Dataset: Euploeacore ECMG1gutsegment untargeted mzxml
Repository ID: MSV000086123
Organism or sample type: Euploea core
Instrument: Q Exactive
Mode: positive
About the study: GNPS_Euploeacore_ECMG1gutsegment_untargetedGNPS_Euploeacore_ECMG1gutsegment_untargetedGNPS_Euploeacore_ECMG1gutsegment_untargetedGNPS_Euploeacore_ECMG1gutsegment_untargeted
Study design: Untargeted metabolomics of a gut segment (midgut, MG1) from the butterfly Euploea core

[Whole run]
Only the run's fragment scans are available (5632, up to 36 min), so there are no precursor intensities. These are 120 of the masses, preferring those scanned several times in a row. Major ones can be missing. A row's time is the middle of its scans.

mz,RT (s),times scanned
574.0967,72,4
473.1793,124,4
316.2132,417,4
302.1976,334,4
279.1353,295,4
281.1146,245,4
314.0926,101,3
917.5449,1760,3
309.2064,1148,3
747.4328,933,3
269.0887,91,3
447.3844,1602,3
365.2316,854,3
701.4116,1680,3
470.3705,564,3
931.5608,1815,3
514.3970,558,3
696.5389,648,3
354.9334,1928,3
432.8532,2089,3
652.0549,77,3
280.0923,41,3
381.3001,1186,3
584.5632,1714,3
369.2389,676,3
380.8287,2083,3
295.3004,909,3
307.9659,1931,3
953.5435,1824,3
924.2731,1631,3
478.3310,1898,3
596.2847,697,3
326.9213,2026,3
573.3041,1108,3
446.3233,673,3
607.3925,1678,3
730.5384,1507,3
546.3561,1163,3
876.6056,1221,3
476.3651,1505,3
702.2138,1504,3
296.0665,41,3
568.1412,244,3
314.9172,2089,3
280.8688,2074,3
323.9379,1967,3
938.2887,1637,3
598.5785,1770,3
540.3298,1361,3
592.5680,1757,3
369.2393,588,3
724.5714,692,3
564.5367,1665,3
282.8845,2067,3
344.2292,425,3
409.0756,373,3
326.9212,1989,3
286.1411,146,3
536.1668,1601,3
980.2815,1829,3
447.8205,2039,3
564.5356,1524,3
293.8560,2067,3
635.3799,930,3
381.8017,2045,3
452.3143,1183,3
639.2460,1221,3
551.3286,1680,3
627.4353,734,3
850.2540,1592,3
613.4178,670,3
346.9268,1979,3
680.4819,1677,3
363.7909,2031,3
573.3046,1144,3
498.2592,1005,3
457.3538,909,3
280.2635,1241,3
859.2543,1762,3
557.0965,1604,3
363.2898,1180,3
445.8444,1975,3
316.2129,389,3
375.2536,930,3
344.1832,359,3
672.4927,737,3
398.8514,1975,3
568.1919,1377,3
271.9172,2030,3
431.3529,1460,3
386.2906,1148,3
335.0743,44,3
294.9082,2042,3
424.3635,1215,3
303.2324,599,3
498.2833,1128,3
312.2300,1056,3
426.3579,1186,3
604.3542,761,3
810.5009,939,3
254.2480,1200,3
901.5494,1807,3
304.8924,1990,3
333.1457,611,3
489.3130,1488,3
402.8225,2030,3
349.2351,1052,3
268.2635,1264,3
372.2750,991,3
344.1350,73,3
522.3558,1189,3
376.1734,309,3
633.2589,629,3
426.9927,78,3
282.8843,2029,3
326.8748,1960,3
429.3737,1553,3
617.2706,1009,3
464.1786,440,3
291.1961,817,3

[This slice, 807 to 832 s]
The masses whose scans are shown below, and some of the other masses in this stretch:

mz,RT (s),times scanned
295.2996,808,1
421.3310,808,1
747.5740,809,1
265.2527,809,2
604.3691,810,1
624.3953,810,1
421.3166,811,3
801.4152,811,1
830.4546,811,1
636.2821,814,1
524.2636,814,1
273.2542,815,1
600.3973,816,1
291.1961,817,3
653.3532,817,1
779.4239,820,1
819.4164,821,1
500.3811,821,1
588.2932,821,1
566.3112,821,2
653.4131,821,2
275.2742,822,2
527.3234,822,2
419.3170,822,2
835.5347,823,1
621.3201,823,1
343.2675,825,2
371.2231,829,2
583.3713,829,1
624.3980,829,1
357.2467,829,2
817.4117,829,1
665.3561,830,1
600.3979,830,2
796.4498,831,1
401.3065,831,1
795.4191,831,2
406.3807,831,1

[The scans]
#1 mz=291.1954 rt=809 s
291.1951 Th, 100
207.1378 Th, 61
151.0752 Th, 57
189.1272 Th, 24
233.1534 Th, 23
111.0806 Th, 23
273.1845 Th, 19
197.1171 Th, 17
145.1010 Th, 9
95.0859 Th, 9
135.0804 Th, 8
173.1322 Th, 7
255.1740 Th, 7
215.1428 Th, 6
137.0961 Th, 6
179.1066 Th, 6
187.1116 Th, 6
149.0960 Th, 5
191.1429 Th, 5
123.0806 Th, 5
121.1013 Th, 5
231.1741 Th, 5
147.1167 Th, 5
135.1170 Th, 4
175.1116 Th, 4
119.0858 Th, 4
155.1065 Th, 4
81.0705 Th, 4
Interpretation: The ion is C18H27O3+. (p = 0.99).
Peak assignments: 291.1951 = C18H27O3+ precursor; 273.1845 = C18H25O2+ (loss of H2O); 255.1740 = C18H23O+ (loss of 2 H2O); 233.1534 = C15H21O2+ (loss of C3H6O); 231.1741 = C16H23O+ (loss of C2H4O2); 215.1428 = C15H19O+ (loss of C3H8O2); 207.1378 = C13H19O2+ (loss of C5H8O); 197.1171 = C11H17O3+ (loss of C7H10); 191.1429 = C13H19O+; 189.1272 = C13H17O+; 187.1116 = C13H15O+; 179.1066 = C11H15O2+; 175.1116 = C12H15O+; 173.1322 = C13H17+; 155.1065 = C9H15O2+; 151.0752 = C9H11O2+; 149.0960 = C10H13O+; 147.1167 = C11H15+; 145.1010 = C11H13+; 137.0961 = C9H13O+; 135.1170 = C10H15+; 135.0804 = C9H11O+; 123.0806 = C8H11O+; 121.1013 = C9H13+; 119.0858 = C9H11+; 111.0806 = C7H11O+; 95.0859 = C7H11+; 81.0705 = C6H9+

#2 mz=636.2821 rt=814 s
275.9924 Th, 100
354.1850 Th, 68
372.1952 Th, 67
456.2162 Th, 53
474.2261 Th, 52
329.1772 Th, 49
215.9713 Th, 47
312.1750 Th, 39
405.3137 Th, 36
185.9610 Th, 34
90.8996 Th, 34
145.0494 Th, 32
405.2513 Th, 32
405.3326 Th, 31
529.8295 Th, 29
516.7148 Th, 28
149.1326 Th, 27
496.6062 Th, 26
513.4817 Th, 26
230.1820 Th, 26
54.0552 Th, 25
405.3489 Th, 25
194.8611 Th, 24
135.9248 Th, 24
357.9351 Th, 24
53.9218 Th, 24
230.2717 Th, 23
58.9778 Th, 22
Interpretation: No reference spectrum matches. Formula: undetermined. Mass differences fit C12H20O10 to 312.1750. Small ions: 149.1326 C11H17+.

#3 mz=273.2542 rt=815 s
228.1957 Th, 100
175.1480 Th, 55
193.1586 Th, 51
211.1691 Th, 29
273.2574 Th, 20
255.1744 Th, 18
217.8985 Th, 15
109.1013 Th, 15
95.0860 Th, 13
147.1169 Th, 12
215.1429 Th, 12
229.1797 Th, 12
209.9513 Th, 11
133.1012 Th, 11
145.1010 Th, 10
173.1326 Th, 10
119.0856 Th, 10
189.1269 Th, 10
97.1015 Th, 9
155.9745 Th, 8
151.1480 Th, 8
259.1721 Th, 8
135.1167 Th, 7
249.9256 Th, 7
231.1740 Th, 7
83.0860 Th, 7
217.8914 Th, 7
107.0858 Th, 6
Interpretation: Ion formula probably C15H33N2O2+. The call may need more than this one scan.

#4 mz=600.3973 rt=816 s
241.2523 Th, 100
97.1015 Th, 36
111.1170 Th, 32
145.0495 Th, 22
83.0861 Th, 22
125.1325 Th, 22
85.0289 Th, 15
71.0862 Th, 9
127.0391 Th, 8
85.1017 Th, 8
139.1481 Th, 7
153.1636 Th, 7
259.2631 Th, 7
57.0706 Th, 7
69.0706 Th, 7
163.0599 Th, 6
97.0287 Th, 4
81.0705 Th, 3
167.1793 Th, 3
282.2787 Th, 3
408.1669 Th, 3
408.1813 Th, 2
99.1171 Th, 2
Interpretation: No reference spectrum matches. Tentative formulas, best first: C28H58NO12+ 0.24. Small ions: 153.1636 C11H21+, 139.1481 C10H19+, 125.1325 C9H17+, 111.1170 C8H15+, 97.1015 C7H13+, 85.1017 C6H13+, 85.0289 C4H5O2+, 83.0861 C6H11+, 71.0862 C5H11+, 69.0706 C5H9+, 57.0706 C4H9+.

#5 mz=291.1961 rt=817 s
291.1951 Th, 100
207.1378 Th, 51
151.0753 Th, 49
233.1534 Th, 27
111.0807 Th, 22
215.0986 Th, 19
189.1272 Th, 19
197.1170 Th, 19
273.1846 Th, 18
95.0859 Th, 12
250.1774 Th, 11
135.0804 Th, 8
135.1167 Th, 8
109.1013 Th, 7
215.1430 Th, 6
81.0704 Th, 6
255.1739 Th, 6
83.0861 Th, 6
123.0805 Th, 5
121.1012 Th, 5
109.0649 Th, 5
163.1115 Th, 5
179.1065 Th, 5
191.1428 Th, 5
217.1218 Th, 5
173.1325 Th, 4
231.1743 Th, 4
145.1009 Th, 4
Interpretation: The ion is C18H27O3+. (p = 0.99).
Peak assignments: 291.1951 = C18H27O3+ precursor; 273.1846 = C18H25O2+ (loss of H2O); 255.1739 = C18H23O+ (loss of 2 H2O); 233.1534 = C15H21O2+ (loss of C3H6O); 231.1743 = C16H23O+ (loss of C2H4O2); 217.1218 = C14H17O2+ (loss of C4H10O); 215.1430 = C15H19O+ (loss of C3H8O2); 207.1378 = C13H19O2+ (loss of C5H8O); 197.1170 = C11H17O3+ (loss of C7H10); 191.1428 = C13H19O+; 189.1272 = C13H17O+; 179.1065 = C11H15O2+; 173.1325 = C13H17+; 163.1115 = C11H15O+; 151.0753 = C9H11O2+; 145.1009 = C11H13+; 135.1167 = C10H15+; 135.0804 = C9H11O+; 123.0805 = C8H11O+; 121.1012 = C9H13+; 111.0807 = C7H11O+; 109.1013 = C8H13+; 109.0649 = C7H9O+; 95.0859 = C7H11+; 83.0861 = C6H11+; 81.0704 = C6H9+

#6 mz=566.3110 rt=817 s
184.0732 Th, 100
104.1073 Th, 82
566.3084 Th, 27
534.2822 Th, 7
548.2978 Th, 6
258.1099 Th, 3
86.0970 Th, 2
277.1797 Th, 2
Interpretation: Ion formula probably C26H49NO10P+. (p = 0.63).
Peak assignments: 566.3084 = C26H49NO10P+ precursor; 548.2978 = C26H47NO9P+ (loss of H2O); 534.2822 = C25H45NO9P+ (loss of CH4O); 184.0732 = C5H15NO4P+; 104.1073 = C5H14NO+

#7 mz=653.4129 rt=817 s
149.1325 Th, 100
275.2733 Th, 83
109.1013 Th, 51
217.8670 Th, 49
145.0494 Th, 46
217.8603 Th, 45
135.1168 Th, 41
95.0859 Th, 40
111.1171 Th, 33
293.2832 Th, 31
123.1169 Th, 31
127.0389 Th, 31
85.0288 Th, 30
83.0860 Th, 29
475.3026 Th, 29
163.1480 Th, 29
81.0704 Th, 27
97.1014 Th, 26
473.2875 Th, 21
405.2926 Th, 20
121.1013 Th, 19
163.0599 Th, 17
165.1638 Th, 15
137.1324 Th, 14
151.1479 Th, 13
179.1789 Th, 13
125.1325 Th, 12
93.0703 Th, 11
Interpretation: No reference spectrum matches. Tentative formulas, best first: C33H57N4O9+ 0.08. Small ions: 165.1638 C12H21+, 163.1480 C12H19+, 151.1479 C11H19+, 149.1325 C11H17+, 137.1324 C10H17+, 135.1168 C10H15+, 125.1325 C9H17+, 123.1169 C9H15+, 121.1013 C9H13+, 111.1171 C8H15+, 109.1013 C8H13+, 97.1014 C7H13+, 95.0859 C7H11+, 93.0703 C7H9+, 85.0288 C4H5O2+, 83.0860 C6H11+, 81.0704 C6H9+.

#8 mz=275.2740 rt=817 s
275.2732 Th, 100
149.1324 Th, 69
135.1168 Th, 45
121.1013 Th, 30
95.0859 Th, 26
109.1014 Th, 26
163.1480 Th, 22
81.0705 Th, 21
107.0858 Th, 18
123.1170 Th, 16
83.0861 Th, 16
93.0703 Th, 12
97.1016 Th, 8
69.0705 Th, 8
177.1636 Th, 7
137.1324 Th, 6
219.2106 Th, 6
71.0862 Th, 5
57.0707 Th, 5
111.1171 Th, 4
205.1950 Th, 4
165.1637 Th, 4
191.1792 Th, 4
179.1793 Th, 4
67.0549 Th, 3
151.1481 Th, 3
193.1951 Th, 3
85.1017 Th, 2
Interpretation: The ion is C20H35+. (p = 1.00).
Peak assignments: 275.2732 = C20H35+ precursor; 219.2106 = C16H27+ (loss of C4H8); 205.1950 = C15H25+ (loss of C5H10); 193.1951 = C14H25+ (loss of C6H10); 191.1792 = C14H23+ (loss of C6H12); 179.1793 = C13H23+ (loss of C7H12); 177.1636 = C13H21+ (loss of C7H14); 165.1637 = C12H21+; 163.1480 = C12H19+; 151.1481 = C11H19+; 149.1324 = C11H17+; 137.1324 = C10H17+; 135.1168 = C10H15+; 123.1170 = C9H15+; 121.1013 = C9H13+; 111.1171 = C8H15+; 109.1014 = C8H13+; 107.0858 = C8H11+; 97.1016 = C7H13+; 95.0859 = C7H11+; 93.0703 = C7H9+; 83.0861 = C6H11+; 81.0705 = C6H9+; 71.0862 = C5H11+; 69.0705 = C5H9+; 67.0549 = C5H7+; 57.0707 = C4H9+

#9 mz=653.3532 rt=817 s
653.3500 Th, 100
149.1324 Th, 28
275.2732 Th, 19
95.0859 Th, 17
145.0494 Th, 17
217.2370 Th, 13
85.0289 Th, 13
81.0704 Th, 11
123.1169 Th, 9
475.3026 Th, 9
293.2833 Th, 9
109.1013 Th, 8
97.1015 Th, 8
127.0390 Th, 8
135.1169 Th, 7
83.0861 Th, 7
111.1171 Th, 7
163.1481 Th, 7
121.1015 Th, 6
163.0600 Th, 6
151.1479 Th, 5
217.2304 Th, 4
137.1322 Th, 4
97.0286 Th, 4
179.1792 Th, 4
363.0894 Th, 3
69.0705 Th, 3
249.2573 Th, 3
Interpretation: Ion formula probably C34H53O12+. (p = 0.57).
Peak assignments: 653.3500 = C34H53O12+ precursor; 293.2833 = C20H37O+; 275.2732 = C20H35+; 249.2573 = C18H33+; 179.1792 = C13H23+; 163.1481 = C12H19+; 163.0600 = C6H11O5+; 151.1479 = C11H19+; 149.1324 = C11H17+; 145.0494 = C6H9O4+; 137.1322 = C10H17+; 135.1169 = C10H15+; 127.0390 = C6H7O3+; 123.1169 = C9H15+; 121.1015 = C9H13+; 111.1171 = C8H15+; 109.1013 = C8H13+; 97.1015 = C7H13+; 97.0286 = C5H5O2+; 95.0859 = C7H11+; 85.0289 = C4H5O2+; 83.0861 = C6H11+; 81.0704 = C6H9+; 69.0705 = C5H9+

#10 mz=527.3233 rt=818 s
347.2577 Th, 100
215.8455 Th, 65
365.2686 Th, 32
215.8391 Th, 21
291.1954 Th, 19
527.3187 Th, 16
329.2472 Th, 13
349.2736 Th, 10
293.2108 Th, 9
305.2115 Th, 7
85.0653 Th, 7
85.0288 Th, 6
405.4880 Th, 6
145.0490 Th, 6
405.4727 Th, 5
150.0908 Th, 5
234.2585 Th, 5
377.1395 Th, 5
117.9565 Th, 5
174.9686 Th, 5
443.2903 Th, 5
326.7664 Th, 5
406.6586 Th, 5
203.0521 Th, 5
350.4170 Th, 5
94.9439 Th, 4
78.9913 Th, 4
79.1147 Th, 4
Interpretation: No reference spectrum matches. Formula: undetermined. Small ions: 85.0653 C5H9O+, 85.0288 C4H5O2+.

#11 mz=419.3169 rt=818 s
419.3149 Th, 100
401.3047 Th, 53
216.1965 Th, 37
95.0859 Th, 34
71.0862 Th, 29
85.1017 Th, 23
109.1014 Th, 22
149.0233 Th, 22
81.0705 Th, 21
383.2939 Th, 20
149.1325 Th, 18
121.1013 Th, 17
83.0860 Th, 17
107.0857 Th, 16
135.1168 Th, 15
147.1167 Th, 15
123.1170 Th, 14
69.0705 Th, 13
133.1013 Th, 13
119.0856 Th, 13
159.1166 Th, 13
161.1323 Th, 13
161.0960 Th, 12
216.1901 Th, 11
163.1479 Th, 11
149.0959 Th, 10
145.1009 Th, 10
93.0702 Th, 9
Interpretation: The ion is C26H43O4+. (p = 0.93).
Peak assignments: 419.3149 = C26H43O4+ precursor; 401.3047 = C26H41O3+ (loss of H2O); 383.2939 = C26H39O2+ (loss of 2 H2O); 163.1479 = C12H19+; 161.1323 = C12H17+; 161.0960 = C11H13O+; 159.1166 = C12H15+; 149.1325 = C11H17+; 149.0959 = C10H13O+; 149.0233 = C8H5O3+; 147.1167 = C11H15+; 145.1009 = C11H13+; 135.1168 = C10H15+; 133.1013 = C10H13+; 123.1170 = C9H15+; 121.1013 = C9H13+; 119.0856 = C9H11+; 109.1014 = C8H13+; 107.0857 = C8H11+; 95.0859 = C7H11+; 93.0702 = C7H9+; 85.1017 = C6H13+; 83.0860 = C6H11+; 81.0705 = C6H9+; 71.0862 = C5H11+; 69.0705 = C5H9+

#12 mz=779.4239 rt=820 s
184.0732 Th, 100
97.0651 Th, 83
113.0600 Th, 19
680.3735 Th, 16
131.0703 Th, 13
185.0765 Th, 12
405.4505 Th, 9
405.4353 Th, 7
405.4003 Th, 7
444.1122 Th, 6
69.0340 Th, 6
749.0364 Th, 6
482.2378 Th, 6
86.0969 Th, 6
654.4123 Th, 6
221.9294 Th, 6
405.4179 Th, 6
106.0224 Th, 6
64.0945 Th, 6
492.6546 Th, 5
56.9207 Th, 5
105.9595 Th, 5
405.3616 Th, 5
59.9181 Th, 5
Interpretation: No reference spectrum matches. Formula: undetermined. Small ions: 113.0600 C6H9O2+, 97.0651 C6H9O+, 86.0969 C5H12N+, 69.0340 C4H5O+.

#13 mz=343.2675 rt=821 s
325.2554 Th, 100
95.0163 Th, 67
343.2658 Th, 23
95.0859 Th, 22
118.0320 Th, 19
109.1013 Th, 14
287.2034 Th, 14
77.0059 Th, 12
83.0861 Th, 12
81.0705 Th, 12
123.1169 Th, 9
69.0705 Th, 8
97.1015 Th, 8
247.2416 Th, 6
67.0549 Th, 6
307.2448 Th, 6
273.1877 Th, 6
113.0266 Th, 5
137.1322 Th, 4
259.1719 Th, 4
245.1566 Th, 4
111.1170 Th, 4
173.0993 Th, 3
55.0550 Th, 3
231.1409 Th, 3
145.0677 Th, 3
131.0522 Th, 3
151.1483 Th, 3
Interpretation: C20H39O2S+; most likely C20H38O2S as [M+H]+. No structure assigned. (p = 0.74).
Peak assignments: 343.2658 = C20H39O2S+ precursor; 325.2554 = C20H37OS+ (loss of H2O); 307.2448 = C20H35S+ (loss of 2 H2O); 287.2034 = C16H31O2S+ (loss of C4H8); 273.1877 = C15H29O2S+ (loss of C5H10); 259.1719 = C14H27O2S+ (loss of C6H12); 247.2416 = C18H31+; 245.1566 = C13H25O2S+ (loss of C7H14); 137.1322 = C10H17+; 123.1169 = C9H15+; 109.1013 = C8H13+; 97.1015 = C7H13+; 95.0859 = C7H11+; 95.0163 = C2H7O2S+; 83.0861 = C6H11+; 81.0705 = C6H9+; 77.0059 = C2H5OS+; 69.0705 = C5H9+; 67.0549 = C5H7+
Chance of each structure for C20H38O2S [M+H]+: CCCCCC=CCC=CCCCCCCCCS(=O)CCO (in silico), p=0.18; something else, p=0.82

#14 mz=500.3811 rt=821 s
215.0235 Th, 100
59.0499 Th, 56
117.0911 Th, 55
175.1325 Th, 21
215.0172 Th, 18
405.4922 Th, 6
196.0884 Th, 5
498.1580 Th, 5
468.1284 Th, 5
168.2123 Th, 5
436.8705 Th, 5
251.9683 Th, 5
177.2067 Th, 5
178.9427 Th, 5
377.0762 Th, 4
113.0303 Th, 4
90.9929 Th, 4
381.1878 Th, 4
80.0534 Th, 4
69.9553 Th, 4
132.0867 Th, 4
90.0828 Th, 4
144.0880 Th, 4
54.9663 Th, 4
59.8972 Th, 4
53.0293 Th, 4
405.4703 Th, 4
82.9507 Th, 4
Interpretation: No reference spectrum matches. Formula: undetermined. Small ions: 117.0911 C6H13O2+, 59.0499 C3H7O+.

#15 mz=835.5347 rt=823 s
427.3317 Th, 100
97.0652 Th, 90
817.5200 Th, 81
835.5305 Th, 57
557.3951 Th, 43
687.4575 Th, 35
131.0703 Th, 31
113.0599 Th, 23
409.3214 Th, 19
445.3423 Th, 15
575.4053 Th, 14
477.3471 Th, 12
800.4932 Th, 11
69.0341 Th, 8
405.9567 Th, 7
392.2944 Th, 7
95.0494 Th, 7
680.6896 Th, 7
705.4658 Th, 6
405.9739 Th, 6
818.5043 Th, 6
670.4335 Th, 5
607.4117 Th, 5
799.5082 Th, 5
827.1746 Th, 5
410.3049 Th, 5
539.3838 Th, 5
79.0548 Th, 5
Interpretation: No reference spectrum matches. Formula: undetermined. Small ions: 113.0599 C6H9O2+, 97.0652 C6H9O+, 95.0494 C6H7O+, 69.0341 C4H5O+.

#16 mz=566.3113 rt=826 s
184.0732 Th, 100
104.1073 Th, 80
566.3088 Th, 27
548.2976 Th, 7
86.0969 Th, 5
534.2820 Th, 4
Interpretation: Ion formula probably C26H49NO10P+. (p = 0.63).
Peak assignments: 566.3088 = C26H49NO10P+ precursor; 548.2976 = C26H47NO9P+ (loss of H2O); 184.0732 = C5H15NO4P+; 104.1073 = C5H14NO+; 86.0969 = C5H12N+

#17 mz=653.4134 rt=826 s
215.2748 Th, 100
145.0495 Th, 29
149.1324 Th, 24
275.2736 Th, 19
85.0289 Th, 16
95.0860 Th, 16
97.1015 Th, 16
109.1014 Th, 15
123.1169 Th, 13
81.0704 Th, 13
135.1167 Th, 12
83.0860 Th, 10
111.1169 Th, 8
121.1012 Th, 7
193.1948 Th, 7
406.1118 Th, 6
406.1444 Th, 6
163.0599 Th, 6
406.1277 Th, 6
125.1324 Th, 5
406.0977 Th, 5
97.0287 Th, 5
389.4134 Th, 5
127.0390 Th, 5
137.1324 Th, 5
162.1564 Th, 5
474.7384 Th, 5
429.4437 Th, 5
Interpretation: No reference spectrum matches. Formula: undetermined. Small ions: 149.1324 C11H17+, 137.1324 C10H17+, 135.1167 C10H15+, 125.1324 C9H17+, 123.1169 C9H15+, 121.1012 C9H13+, 111.1169 C8H15+, 109.1014 C8H13+, 97.1015 C7H13+, 97.0287 C5H5O2+, 95.0860 C7H11+, 85.0289 C4H5O2+, 83.0860 C6H11+, 81.0704 C6H9+.

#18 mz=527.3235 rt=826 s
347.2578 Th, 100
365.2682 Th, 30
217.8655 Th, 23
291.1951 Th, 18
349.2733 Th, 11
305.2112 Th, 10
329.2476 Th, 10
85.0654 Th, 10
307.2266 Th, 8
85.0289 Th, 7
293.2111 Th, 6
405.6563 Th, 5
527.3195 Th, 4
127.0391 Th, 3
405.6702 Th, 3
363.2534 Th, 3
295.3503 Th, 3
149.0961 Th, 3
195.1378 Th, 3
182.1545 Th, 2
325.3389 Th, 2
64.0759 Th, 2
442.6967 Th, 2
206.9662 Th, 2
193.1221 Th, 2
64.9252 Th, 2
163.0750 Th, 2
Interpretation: Ion formula probably C28H47O9+. (p = 0.57).
Peak assignments: 527.3195 = C28H47O9+ precursor; 365.2682 = C22H37O4+; 349.2733 = C22H37O3+; 347.2578 = C22H35O3+; 329.2476 = C22H33O2+; 307.2266 = C19H31O3+; 305.2112 = C19H29O3+; 293.2111 = C18H29O3+; 291.1951 = C18H27O3+; 85.0654 = C5H9O+; 85.0289 = C4H5O2+

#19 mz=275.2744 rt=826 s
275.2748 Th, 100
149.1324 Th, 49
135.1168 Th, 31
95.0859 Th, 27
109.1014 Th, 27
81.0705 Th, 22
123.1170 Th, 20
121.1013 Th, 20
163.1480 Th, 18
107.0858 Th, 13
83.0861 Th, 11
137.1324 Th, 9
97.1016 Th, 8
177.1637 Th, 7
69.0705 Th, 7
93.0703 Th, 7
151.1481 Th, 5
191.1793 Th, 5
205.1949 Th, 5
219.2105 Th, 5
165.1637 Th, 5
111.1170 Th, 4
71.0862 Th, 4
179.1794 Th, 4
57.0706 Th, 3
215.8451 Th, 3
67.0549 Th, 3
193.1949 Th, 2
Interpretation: The ion is C20H35+. (p = 1.00).
Peak assignments: 275.2748 = C20H35+ precursor; 219.2105 = C16H27+ (loss of C4H8); 205.1949 = C15H25+ (loss of C5H10); 193.1949 = C14H25+ (loss of C6H10); 191.1793 = C14H23+ (loss of C6H12); 179.1794 = C13H23+ (loss of C7H12); 177.1637 = C13H21+ (loss of C7H14); 165.1637 = C12H21+; 163.1480 = C12H19+; 151.1481 = C11H19+; 149.1324 = C11H17+; 137.1324 = C10H17+; 135.1168 = C10H15+; 123.1170 = C9H15+; 121.1013 = C9H13+; 111.1170 = C8H15+; 109.1014 = C8H13+; 107.0858 = C8H11+; 97.1016 = C7H13+; 95.0859 = C7H11+; 93.0703 = C7H9+; 83.0861 = C6H11+; 81.0705 = C6H9+; 71.0862 = C5H11+; 69.0705 = C5H9+; 67.0549 = C5H7+; 57.0706 = C4H9+

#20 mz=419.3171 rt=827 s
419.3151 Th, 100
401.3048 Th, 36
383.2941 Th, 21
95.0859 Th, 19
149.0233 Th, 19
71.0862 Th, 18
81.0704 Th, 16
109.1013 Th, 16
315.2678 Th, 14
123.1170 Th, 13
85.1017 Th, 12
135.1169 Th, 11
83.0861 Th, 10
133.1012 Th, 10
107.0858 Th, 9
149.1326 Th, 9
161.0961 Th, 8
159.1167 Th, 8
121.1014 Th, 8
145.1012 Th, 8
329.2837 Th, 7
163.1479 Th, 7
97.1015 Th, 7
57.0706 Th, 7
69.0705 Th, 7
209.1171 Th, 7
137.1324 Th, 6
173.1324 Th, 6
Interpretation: The ion is C26H43O4+. (p = 0.93).
Peak assignments: 419.3151 = C26H43O4+ precursor; 401.3048 = C26H41O3+ (loss of H2O); 383.2941 = C26H39O2+ (loss of 2 H2O); 329.2837 = C23H37O+ (loss of C3H6O3); 315.2678 = C22H35O+; 209.1171 = C12H17O3+; 173.1324 = C13H17+; 163.1479 = C12H19+; 161.0961 = C11H13O+; 159.1167 = C12H15+; 149.1326 = C11H17+; 149.0233 = C8H5O3+; 145.1012 = C11H13+; 137.1324 = C10H17+; 135.1169 = C10H15+; 133.1012 = C10H13+; 123.1170 = C9H15+; 121.1014 = C9H13+; 109.1013 = C8H13+; 107.0858 = C8H11+; 97.1015 = C7H13+; 95.0859 = C7H11+; 85.1017 = C6H13+; 83.0861 = C6H11+; 81.0704 = C6H9+; 71.0862 = C5H11+; 69.0705 = C5H9+; 57.0706 = C4H9+

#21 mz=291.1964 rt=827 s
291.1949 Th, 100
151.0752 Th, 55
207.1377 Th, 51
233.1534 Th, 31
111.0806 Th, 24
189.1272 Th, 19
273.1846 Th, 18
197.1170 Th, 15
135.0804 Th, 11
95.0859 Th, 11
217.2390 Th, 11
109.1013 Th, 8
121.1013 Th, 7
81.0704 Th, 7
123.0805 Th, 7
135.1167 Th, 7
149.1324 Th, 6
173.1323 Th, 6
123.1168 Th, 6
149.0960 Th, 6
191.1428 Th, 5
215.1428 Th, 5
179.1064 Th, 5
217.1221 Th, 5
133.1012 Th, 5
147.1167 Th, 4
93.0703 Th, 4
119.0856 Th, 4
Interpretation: The ion is C18H27O3+. (p = 0.99).
Peak assignments: 291.1949 = C18H27O3+ precursor; 273.1846 = C18H25O2+ (loss of H2O); 233.1534 = C15H21O2+ (loss of C3H6O); 217.1221 = C14H17O2+ (loss of C4H10O); 215.1428 = C15H19O+ (loss of C3H8O2); 207.1377 = C13H19O2+ (loss of C5H8O); 197.1170 = C11H17O3+ (loss of C7H10); 191.1428 = C13H19O+; 189.1272 = C13H17O+; 179.1064 = C11H15O2+; 173.1323 = C13H17+; 151.0752 = C9H11O2+; 149.1324 = C11H17+; 149.0960 = C10H13O+; 147.1167 = C11H15+; 135.1167 = C10H15+; 135.0804 = C9H11O+; 133.1012 = C10H13+; 123.1168 = C9H15+; 123.0805 = C8H11O+; 121.1013 = C9H13+; 119.0856 = C9H11+; 111.0806 = C7H11O+; 109.1013 = C8H13+; 95.0859 = C7H11+; 93.0703 = C7H9+; 81.0704 = C6H9+

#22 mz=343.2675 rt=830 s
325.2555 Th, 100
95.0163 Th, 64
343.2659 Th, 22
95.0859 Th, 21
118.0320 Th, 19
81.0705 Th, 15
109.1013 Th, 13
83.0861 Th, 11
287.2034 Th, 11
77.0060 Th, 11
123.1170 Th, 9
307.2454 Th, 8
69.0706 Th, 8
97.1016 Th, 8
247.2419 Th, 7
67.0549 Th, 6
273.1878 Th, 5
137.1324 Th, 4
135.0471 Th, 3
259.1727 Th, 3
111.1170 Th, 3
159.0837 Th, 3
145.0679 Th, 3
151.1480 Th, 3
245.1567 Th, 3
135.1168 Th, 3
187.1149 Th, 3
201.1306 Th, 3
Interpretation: C20H39O2S+; most likely C20H38O2S as [M+H]+. No structure assigned. (p = 0.75).
Peak assignments: 343.2659 = C20H39O2S+ precursor; 325.2555 = C20H37OS+ (loss of H2O); 307.2454 = C20H35S+ (loss of 2 H2O); 287.2034 = C16H31O2S+ (loss of C4H8); 273.1878 = C15H29O2S+ (loss of C5H10); 247.2419 = C18H31+; 137.1324 = C10H17+; 123.1170 = C9H15+; 109.1013 = C8H13+; 97.1016 = C7H13+; 95.0859 = C7H11+; 95.0163 = C2H7O2S+; 83.0861 = C6H11+; 81.0705 = C6H9+; 77.0060 = C2H5OS+; 69.0706 = C5H9+; 67.0549 = C5H7+
Chance of each structure for C20H38O2S [M+H]+: CCCCCC=CCC=CCCCCCCCCS(=O)CCO (in silico), p=0.18; something else, p=0.82

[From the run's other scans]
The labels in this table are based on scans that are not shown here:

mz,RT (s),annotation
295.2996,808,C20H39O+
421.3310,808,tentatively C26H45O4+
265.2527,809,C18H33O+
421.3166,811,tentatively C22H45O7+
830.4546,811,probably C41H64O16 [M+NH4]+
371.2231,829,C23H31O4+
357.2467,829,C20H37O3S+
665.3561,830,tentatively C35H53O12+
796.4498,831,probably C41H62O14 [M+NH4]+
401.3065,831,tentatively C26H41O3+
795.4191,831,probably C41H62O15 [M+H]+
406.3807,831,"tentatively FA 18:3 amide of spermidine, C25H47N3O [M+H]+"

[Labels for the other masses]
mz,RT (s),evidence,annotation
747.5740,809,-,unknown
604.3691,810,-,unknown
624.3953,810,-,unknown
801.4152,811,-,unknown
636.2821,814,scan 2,unknown
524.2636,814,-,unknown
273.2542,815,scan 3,tentatively C15H33N2O2+
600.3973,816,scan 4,unknown
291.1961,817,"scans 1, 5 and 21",C18H27O3+
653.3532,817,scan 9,tentatively C34H53O12+
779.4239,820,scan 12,unknown
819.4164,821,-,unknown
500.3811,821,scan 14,unknown
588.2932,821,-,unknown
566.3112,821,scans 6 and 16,tentatively C26H49NO10P+
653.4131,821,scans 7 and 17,unknown
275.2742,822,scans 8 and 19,C20H35+
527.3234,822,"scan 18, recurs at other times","tentatively C28H47O9+ (perhaps background, or a peak's tail)"
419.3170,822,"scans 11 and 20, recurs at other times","C26H43O4+ (perhaps background, or a peak's tail)"
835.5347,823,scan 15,unknown
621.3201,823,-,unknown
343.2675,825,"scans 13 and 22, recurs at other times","probably C20H38O2S [M+H]+ (perhaps background, or a peak's tail)"
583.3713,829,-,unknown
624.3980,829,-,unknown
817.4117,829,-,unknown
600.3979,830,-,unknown